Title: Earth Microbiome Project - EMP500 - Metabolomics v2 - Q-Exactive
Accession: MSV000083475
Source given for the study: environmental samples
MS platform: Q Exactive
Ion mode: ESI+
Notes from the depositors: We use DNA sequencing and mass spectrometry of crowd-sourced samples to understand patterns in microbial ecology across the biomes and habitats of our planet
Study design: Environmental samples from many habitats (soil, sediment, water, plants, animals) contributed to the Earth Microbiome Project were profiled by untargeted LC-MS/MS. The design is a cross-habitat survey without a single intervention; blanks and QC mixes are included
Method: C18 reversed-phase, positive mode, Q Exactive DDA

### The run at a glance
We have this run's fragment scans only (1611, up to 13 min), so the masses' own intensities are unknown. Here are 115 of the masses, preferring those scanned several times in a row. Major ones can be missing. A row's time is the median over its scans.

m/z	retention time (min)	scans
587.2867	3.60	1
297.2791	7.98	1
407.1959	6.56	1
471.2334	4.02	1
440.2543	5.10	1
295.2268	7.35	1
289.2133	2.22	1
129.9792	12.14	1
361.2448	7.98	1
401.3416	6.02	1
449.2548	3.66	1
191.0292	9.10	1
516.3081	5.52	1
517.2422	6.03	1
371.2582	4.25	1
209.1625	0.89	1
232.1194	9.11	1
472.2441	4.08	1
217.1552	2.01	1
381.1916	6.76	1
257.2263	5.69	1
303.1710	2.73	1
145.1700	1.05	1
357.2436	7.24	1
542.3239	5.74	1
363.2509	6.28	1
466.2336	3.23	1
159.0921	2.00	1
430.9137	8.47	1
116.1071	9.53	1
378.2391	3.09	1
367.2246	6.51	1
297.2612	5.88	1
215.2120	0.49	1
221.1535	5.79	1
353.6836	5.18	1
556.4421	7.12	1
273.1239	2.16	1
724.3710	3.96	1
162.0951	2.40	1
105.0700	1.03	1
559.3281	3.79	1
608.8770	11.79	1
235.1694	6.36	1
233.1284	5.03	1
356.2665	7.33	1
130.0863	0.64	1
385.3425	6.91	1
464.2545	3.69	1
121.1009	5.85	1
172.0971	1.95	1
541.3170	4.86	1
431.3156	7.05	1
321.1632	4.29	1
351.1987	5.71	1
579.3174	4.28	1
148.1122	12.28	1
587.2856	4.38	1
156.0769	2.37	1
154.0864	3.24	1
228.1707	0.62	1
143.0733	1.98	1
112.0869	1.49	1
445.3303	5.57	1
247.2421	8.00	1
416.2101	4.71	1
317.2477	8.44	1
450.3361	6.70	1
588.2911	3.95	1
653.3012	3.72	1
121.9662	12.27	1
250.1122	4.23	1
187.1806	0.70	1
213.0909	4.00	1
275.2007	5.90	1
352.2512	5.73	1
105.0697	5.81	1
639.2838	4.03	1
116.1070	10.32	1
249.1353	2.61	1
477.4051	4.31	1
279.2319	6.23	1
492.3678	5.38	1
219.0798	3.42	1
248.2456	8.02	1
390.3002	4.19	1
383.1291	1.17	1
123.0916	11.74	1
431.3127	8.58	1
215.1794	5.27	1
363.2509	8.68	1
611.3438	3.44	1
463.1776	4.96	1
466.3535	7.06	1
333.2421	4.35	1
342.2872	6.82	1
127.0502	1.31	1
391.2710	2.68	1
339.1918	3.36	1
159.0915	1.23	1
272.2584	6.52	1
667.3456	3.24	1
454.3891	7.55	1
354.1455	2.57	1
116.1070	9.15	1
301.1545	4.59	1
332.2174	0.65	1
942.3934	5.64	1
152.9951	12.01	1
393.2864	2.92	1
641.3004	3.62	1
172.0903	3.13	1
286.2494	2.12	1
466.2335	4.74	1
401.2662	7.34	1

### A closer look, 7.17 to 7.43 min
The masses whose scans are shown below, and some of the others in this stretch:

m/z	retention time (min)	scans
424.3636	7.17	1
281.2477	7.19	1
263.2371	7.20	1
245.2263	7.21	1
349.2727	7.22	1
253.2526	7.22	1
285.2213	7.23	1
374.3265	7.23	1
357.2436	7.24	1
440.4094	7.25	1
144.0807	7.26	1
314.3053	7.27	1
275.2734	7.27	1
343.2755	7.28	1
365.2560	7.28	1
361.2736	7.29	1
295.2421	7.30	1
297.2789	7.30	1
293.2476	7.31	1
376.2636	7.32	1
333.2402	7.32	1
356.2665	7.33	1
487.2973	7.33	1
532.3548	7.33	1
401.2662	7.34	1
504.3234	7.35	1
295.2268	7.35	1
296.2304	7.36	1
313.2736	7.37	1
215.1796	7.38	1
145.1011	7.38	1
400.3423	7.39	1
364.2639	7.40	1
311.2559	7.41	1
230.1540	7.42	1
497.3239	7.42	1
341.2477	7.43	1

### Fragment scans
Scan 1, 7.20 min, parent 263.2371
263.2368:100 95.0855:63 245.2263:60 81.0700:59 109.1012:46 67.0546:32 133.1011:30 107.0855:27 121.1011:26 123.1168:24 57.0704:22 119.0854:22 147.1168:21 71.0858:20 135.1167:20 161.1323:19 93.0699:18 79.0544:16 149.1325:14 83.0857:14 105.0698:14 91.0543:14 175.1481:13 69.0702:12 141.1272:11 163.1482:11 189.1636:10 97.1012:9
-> Ion formula C18H31O+; adduct and structure open. Class: Fatty Acyls.
Assigned peaks: m/z 57.0704 C4H9+; m/z 67.0546 C5H7+; m/z 69.0702 C5H9+; m/z 71.0858 C5H11+; m/z 79.0544 C6H7+; m/z 81.0700 C6H9+; m/z 83.0857 C6H11+; m/z 91.0543 C7H7+; m/z 93.0699 C7H9+; m/z 95.0855 C7H11+; m/z 97.1012 C7H13+; m/z 105.0698 C8H9+; m/z 107.0855 C8H11+; m/z 109.1012 C8H13+; m/z 119.0854 C9H11+; m/z 121.1011 C9H13+; m/z 123.1168 C9H15+; m/z 133.1011 C10H13+; m/z 135.1167 C10H15+; m/z 141.1272 C9H17O+; m/z 147.1168 C11H15+; m/z 149.1325 C11H17+; m/z 161.1323 C12H17+; m/z 163.1482 C12H19+; m/z 175.1481 C13H19+ loss of C5H12O; m/z 189.1636 C14H21+ loss of C4H10O; m/z 245.2263 C18H29+ loss of H2O; m/z 263.2368 C18H31O+ precursor

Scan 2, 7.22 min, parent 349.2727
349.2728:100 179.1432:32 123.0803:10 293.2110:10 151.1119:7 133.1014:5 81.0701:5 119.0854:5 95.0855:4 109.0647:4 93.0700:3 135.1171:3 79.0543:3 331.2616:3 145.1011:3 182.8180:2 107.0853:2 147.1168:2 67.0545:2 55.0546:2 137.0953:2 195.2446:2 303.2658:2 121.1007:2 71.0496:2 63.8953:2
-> Tentatively 12,15-Epoxy-13,14-dimethyleicosa-10,12,14-trienoic acid, CCCCCc1oc(C=CCCCCCCCCC(=O)O)c(C)c1C or a related isomer (C22H36O3, [M+H]+).
Assigned peaks: m/z 55.0546 C4H7+; m/z 67.0545 C5H7+; m/z 71.0496 C4H7O+; m/z 79.0543 C6H7+; m/z 81.0701 C6H9+; m/z 93.0700 C7H9+; m/z 95.0855 C7H11+; m/z 107.0853 C8H11+; m/z 109.0647 C7H9O+; m/z 119.0854 C9H11+; m/z 121.1007 C9H13+; m/z 123.0803 C8H11O+; m/z 133.1014 C10H13+; m/z 135.1171 C10H15+; m/z 137.0953 C9H13O+; m/z 145.1011 C11H13+; m/z 147.1168 C11H15+; m/z 151.1119 C10H15O+; m/z 179.1432 C12H19O+; m/z 293.2110 C18H29O3+ loss of C4H8; m/z 349.2728 C22H37O3+ precursor

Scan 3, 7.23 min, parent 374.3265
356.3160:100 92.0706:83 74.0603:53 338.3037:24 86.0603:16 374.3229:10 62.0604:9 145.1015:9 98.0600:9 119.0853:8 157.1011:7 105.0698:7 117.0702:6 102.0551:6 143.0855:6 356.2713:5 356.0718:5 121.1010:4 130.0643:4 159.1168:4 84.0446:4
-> Ion C21H44NO4+, likely [M+H]+ of C21H43NO4; structure open. Class: Fatty Acyls.
Assigned peaks: m/z 62.0604 C2H8NO+; m/z 74.0603 C3H8NO+; m/z 86.0603 C4H8NO+; m/z 92.0706 C3H10NO2+; m/z 98.0600 C5H8NO+; m/z 102.0551 C4H8NO2+; m/z 105.0698 C8H9+; m/z 117.0702 C9H9+; m/z 119.0853 C9H11+; m/z 121.1010 C9H13+; m/z 143.0855 C11H11+; m/z 145.1015 C11H13+; m/z 157.1011 C12H13+; m/z 159.1168 C12H15+; m/z 356.3160 C21H42NO3+ loss of H2O; m/z 374.3229 C21H44NO4+ precursor

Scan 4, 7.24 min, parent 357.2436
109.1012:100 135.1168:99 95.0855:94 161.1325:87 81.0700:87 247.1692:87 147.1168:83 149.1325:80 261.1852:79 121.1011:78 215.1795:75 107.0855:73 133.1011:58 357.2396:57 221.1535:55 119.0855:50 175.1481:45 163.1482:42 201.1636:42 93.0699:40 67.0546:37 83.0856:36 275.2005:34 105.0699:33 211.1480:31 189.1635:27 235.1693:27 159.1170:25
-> Ion C23H33O3+, likely [M+H]+ of C23H32O3; structure open. This scan alone may not settle the call.
Assigned peaks: m/z 67.0546 C5H7+; m/z 81.0700 C6H9+; m/z 83.0856 C6H11+; m/z 93.0699 C7H9+; m/z 95.0855 C7H11+; m/z 105.0699 C8H9+; m/z 107.0855 C8H11+; m/z 109.1012 C8H13+; m/z 119.0855 C9H11+; m/z 121.1011 C9H13+; m/z 133.1011 C10H13+; m/z 135.1168 C10H15+; m/z 147.1168 C11H15+; m/z 149.1325 C11H17+; m/z 159.1170 C12H15+; m/z 161.1325 C12H17+; m/z 163.1482 C12H19+; m/z 175.1481 C13H19+; m/z 189.1635 C14H21+; m/z 201.1636 C15H21+; m/z 211.1480 C16H19+; m/z 215.1795 C16H23+; m/z 221.1535 C14H21O2+; m/z 235.1693 C15H23O2+; m/z 247.1692 C16H23O2+; m/z 261.1852 C17H25O2+ loss of C6H8O; m/z 275.2005 C18H27O2+ loss of C5H6O; m/z 357.2396 C23H33O3+ precursor

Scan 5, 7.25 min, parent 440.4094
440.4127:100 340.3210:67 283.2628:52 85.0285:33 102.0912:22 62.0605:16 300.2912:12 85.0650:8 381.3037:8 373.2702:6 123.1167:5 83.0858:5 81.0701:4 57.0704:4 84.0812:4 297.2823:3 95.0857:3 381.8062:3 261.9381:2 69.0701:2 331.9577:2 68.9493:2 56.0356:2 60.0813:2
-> Formula candidates: C27H54NO3+ 0.88. Top candidate: [M+H]+ of C27H53NO3. If C27H54NO3+: assigned product ions: 340.3210 C21H42NO2+, 283.2628 C18H35O2+, 123.1167 C9H15+, 102.0912 C5H12NO+, 95.0857 C7H11+, 85.0650 C5H9O+, 85.0285 C4H5O2+, 84.0812 C5H10N+, 83.0858 C6H11+, 81.0701 C6H9+, 62.0605 C2H8NO+, 57.0704 C4H9+. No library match.

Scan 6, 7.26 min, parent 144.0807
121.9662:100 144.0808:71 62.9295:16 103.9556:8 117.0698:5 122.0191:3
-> Likely inorganic or metal-containing ion.

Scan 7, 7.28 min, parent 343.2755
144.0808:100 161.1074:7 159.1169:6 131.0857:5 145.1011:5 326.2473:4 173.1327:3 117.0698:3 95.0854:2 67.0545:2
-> Ion C22H35N2O+, likely [M+H]+ of C22H34N2O; structure open.
Assigned peaks: m/z 131.0857 C10H11+; m/z 144.0808 C10H10N+; m/z 145.1011 C11H13+; m/z 159.1169 C12H15+; m/z 161.1074 C10H13N2+

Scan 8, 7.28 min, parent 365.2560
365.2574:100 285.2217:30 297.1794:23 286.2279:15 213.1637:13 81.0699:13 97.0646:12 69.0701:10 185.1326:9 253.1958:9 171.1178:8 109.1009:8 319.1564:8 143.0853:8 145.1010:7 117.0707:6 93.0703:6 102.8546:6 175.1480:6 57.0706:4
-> Comes out with scan 7, and the two masses fit one molecule, C22H34N2O, as [M+H]+ there and [M+Na]+ here. That would make the ion C22H34N2NaO+.
Assigned peaks: m/z 57.0706 C4H9+; m/z 69.0701 C5H9+; m/z 81.0699 C6H9+; m/z 93.0703 C7H9+; m/z 97.0646 C6H9O+; m/z 109.1009 C8H13+; m/z 117.0707 C9H9+; m/z 143.0853 C11H11+; m/z 145.1010 C11H13+; m/z 171.1178 C13H15+; m/z 175.1480 C13H19+; m/z 185.1326 C14H17+; m/z 213.1637 C16H21+; m/z 253.1958 C19H25+; m/z 285.2217 C20H29O+ loss of C2H5N2Na; m/z 365.2574 C22H34N2NaO+ precursor

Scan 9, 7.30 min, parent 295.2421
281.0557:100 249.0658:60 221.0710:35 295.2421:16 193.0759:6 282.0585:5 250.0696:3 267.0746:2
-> Ion formula C22H31+; adduct and structure open. This scan alone may not settle the call. Some main peaks are unassigned, so the spectrum may be mixed.

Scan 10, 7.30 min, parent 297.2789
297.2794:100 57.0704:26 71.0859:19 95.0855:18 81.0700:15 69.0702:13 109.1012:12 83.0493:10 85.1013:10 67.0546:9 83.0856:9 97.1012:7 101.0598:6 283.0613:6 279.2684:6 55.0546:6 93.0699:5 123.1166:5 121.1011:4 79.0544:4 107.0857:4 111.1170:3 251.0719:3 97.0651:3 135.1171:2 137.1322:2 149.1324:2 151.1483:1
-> Ion formula C19H37O2+; adduct and structure open.
Assigned peaks: m/z 55.0546 C4H7+; m/z 57.0704 C4H9+; m/z 67.0546 C5H7+; m/z 69.0702 C5H9+; m/z 71.0859 C5H11+; m/z 79.0544 C6H7+; m/z 81.0700 C6H9+; m/z 83.0493 C5H7O+; m/z 83.0856 C6H11+; m/z 85.1013 C6H13+; m/z 93.0699 C7H9+; m/z 95.0855 C7H11+; m/z 97.0651 C6H9O+; m/z 97.1012 C7H13+; m/z 101.0598 C5H9O2+; m/z 107.0857 C8H11+; m/z 109.1012 C8H13+; m/z 111.1170 C8H15+; m/z 121.1011 C9H13+; m/z 123.1166 C9H15+; m/z 135.1171 C10H15+; m/z 137.1322 C10H17+; m/z 149.1324 C11H17+; m/z 151.1483 C11H19+; m/z 279.2684 C19H35O+ loss of H2O; m/z 297.2794 C19H37O2+ precursor

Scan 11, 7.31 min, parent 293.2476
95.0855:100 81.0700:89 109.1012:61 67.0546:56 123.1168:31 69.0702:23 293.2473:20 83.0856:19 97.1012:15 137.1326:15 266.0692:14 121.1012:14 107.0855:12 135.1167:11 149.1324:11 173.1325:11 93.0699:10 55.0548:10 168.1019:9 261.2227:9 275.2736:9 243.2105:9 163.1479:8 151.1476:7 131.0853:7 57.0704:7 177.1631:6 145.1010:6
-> Tentatively the lipid FA 18:3 methyl ester (C19H32O2, [M+H]+).
Assigned peaks: m/z 55.0548 C4H7+; m/z 57.0704 C4H9+; m/z 67.0546 C5H7+; m/z 69.0702 C5H9+; m/z 81.0700 C6H9+; m/z 83.0856 C6H11+; m/z 93.0699 C7H9+; m/z 95.0855 C7H11+; m/z 97.1012 C7H13+; m/z 107.0855 C8H11+; m/z 109.1012 C8H13+; m/z 121.1012 C9H13+; m/z 123.1168 C9H15+; m/z 131.0853 C10H11+; m/z 135.1167 C10H15+; m/z 137.1326 C10H17+; m/z 145.1010 C11H13+; m/z 149.1324 C11H17+; m/z 151.1476 C11H19+; m/z 163.1479 C12H19+; m/z 177.1631 C13H21+; m/z 243.2105 C18H27+; m/z 293.2473 C19H33O2+ precursor

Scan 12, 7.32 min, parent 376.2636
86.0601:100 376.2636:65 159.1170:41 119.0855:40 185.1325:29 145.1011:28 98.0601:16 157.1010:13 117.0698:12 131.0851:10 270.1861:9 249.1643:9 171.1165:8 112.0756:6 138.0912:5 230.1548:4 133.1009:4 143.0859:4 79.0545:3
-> Ion formula probably C26H34NO+.
Assigned peaks: m/z 86.0601 C4H8NO+; m/z 98.0601 C5H8NO+; m/z 112.0756 C6H10NO+; m/z 117.0698 C9H9+; m/z 119.0855 C9H11+; m/z 131.0851 C10H11+; m/z 138.0912 C8H12NO+; m/z 145.1011 C11H13+; m/z 157.1010 C12H13+; m/z 159.1170 C12H15+; m/z 171.1165 C13H15+; m/z 185.1325 C14H17+; m/z 230.1548 C15H20NO+; m/z 249.1643 C19H21+; m/z 270.1861 C18H24NO+; m/z 376.2636 C26H34NO+ precursor

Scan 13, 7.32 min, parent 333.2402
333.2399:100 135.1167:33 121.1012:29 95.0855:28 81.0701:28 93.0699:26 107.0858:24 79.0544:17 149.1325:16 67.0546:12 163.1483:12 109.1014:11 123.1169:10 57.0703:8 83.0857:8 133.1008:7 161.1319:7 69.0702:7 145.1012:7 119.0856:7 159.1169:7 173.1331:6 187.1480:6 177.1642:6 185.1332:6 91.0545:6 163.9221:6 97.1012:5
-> Ion formula C19H34NaO3+; adduct and structure open. Another ion of the same compound would help confirm this.
Assigned peaks: m/z 57.0703 C4H9+; m/z 67.0546 C5H7+; m/z 69.0702 C5H9+; m/z 79.0544 C6H7+; m/z 81.0701 C6H9+; m/z 83.0857 C6H11+; m/z 91.0545 C7H7+; m/z 93.0699 C7H9+; m/z 95.0855 C7H11+; m/z 97.1012 C7H13+; m/z 107.0858 C8H11+; m/z 109.1014 C8H13+; m/z 119.0856 C9H11+; m/z 121.1012 C9H13+; m/z 123.1169 C9H15+; m/z 133.1008 C10H13+; m/z 135.1167 C10H15+; m/z 145.1012 C11H13+; m/z 149.1325 C11H17+; m/z 159.1169 C12H15+; m/z 161.1319 C12H17+; m/z 163.1483 C12H19+; m/z 173.1331 C13H17+; m/z 177.1642 C13H21+; m/z 333.2399 C19H34NaO3+ precursor

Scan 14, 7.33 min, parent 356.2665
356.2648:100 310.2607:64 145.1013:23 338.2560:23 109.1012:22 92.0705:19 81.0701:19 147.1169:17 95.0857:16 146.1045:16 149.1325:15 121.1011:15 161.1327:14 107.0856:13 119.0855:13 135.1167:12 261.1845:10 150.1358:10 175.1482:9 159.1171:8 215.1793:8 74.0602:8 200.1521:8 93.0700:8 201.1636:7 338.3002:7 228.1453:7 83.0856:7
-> Ion formula C24H35O2+; adduct and structure open. What was isolated is the M+1 isotope of that ion.

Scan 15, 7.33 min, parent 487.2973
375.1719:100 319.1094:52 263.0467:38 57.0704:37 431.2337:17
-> Ion formula C29H44O4P+; adduct and structure open. Class: Organic phosphoric acids and derivatives.
Assigned peaks: m/z 57.0704 C4H9+; m/z 263.0467 C13H12O4P+; m/z 319.1094 C17H20O4P+; m/z 375.1719 C21H28O4P+; m/z 431.2337 C25H36O4P+ loss of C4H8

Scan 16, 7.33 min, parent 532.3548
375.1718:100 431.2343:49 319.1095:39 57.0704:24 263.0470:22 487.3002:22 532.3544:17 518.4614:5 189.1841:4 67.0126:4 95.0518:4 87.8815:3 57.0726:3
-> Ion formula probably C31H48NO6+. What was isolated is the M+2 isotope of that ion.

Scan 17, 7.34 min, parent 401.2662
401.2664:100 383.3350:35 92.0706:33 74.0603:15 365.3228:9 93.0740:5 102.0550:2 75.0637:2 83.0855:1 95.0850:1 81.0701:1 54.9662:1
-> Ion formula probably C23H38NaO4+. This scan alone may not settle the call.

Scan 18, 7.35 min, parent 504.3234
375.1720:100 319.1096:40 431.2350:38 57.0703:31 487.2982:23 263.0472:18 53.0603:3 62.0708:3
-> [M+NH4]+ of C29H43O4P; best candidate, uncertain: CC(C)(C)c1cc2c(c(C(C)(C)C)c1)OP(=O)(O)Oc1c(cc(C(C)(C)C)cc1C(C)(C)C)C2.
Ranked candidates for C29H43O4P [M+NH4]+: 0.62 CC(C)(C)c1cc2c(c(C(C)(C)C)c1)OP(=O)(O)Oc1c(cc(C(C)(C)C)cc1C(C)(C)C)C2; 0.38 something else
Assigned peaks: m/z 57.0703 C4H9+; m/z 263.0472 C13H12O4P+; m/z 319.1096 C17H20O4P+; m/z 375.1720 C21H28O4P+; m/z 431.2350 C25H36O4P+ loss of C4H11N; m/z 487.2982 C29H44O4P+ loss of NH3

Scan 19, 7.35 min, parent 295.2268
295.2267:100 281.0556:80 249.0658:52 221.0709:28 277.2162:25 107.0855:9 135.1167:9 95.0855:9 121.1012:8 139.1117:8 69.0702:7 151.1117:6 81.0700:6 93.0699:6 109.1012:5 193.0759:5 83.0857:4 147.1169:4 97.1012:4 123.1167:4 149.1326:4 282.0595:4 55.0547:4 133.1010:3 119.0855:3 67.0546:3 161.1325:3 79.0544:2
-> Ion formula C18H31O3+; adduct and structure open.

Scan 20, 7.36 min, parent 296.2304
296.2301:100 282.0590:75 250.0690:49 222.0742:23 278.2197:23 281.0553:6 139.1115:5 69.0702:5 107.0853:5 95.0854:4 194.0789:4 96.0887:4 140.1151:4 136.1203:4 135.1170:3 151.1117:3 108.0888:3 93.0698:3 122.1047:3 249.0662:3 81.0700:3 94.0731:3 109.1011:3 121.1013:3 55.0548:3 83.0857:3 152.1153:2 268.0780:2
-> Ion formula probably C18H31O3+. What was isolated is the M+1 isotope of that ion.

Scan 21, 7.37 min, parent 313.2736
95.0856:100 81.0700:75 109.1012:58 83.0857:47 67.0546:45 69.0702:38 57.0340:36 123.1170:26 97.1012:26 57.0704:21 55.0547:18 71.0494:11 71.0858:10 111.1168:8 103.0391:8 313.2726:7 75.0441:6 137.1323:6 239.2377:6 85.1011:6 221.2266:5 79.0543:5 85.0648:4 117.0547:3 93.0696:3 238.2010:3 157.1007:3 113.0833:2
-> Ion C19H37O3+, likely [M+H]+ of C19H36O3; structure open. Class: Fatty Acyls.
Assigned peaks: m/z 55.0547 C4H7+; m/z 57.0340 C3H5O+; m/z 57.0704 C4H9+; m/z 67.0546 C5H7+; m/z 69.0702 C5H9+; m/z 71.0494 C4H7O+; m/z 71.0858 C5H11+; m/z 75.0441 C3H7O2+; m/z 79.0543 C6H7+; m/z 81.0700 C6H9+; m/z 83.0857 C6H11+; m/z 85.1011 C6H13+; m/z 95.0856 C7H11+; m/z 97.1012 C7H13+; m/z 103.0391 C4H7O3+; m/z 109.1012 C8H13+; m/z 111.1168 C8H15+; m/z 123.1170 C9H15+; m/z 137.1323 C10H17+; m/z 221.2266 C16H29+ loss of C3H8O3; m/z 239.2377 C16H31O+ loss of C3H6O2; m/z 313.2726 C19H37O3+ precursor

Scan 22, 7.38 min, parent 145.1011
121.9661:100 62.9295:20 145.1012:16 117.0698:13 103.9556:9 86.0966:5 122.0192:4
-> Ion formula C11H13+; adduct and structure open. This scan alone may not settle the call. Some main peaks are unassigned, so the spectrum may be mixed.

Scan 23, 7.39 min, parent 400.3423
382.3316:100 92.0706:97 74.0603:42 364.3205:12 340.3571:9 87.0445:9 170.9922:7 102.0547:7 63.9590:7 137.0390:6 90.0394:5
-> Ion formula C23H46NO4+; adduct and structure open.
Assigned peaks: m/z 74.0603 C3H8NO+; m/z 87.0445 C4H7O2+; m/z 92.0706 C3H10NO2+; m/z 102.0547 C4H8NO2+; m/z 364.3205 C23H42NO2+ loss of 2 H2O; m/z 382.3316 C23H44NO3+ loss of H2O

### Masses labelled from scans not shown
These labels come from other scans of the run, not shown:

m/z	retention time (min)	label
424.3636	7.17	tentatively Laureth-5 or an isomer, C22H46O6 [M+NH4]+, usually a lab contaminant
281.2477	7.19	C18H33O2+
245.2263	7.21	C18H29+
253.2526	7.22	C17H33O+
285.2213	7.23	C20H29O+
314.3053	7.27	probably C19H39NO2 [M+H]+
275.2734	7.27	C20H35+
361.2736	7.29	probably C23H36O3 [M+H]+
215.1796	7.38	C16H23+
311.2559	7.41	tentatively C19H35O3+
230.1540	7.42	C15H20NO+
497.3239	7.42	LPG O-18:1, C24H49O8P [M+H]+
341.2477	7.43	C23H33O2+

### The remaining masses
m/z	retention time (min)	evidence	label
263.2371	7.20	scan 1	C18H31O+
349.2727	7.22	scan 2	tentatively 12,15-Epoxy-13,14-dimethyleicosa-10,12,14-trienoic acid or an isomer, C22H36O3 [M+H]+
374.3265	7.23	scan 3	probably C21H43NO4 [M+H]+
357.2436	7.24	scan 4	probably C23H32O3 [M+H]+
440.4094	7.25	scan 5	not assigned
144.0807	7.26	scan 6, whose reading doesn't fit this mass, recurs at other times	not assigned (perhaps background, or a peak's tail)
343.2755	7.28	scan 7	probably C22H34N2O [M+H]+
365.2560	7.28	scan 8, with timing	probably [M+Na]+ of the molecule that gives 343.2755 (C22H34N2O)
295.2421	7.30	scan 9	probably C22H31+ (the spectrum may be mixed)
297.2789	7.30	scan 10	C19H37O2+
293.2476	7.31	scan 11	tentatively FA 18:3 methyl ester, C19H32O2 [M+H]+
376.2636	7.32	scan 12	tentatively C26H34NO+
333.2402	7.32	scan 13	probably C19H34NaO3+
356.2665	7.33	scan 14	perhaps an isotope peak of C24H35O2+
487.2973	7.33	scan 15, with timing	probably [M+H]+ of the molecule that gives 504.3234 (C29H43O4P), usually a lab contaminant
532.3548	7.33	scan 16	perhaps an isotope peak of C31H48NO6+
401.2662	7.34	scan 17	tentatively C23H38NaO4+
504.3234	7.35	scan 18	tentatively CC(C)(C)c1cc2c(c(C(C)(C)C)c1)OP(=O)(O)Oc1c(cc(C(C)(C)C)cc1C(C)(C)C)C2, C29H43O4P [M+NH4]+, usually a lab contaminant
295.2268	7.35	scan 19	probably C18H31O3+
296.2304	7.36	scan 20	perhaps an isotope peak of C18H31O3+
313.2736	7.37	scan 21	probably C19H36O3 [M+H]+
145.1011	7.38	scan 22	probably C11H13+ (the spectrum may be mixed)
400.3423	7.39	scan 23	C23H46NO4+
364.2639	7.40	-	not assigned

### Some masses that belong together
- At 7.28 min, 2 masses probably come from one molecule, C22H34N2O: 343.2755 [M+H]+ and 365.2560 [M+Na]+.
- At 7.35 min, 2 masses probably come from one molecule, tentatively CC(C)(C)c1cc2c(c(C(C)(C)C)c1)OP(=O)(O)Oc1c(cc(C(C)(C)C)cc1C(C)(C)C)C2 (C29H43O4P), usually a lab contaminant: 504.3234 [M+NH4]+ and 487.2973 [M+H]+.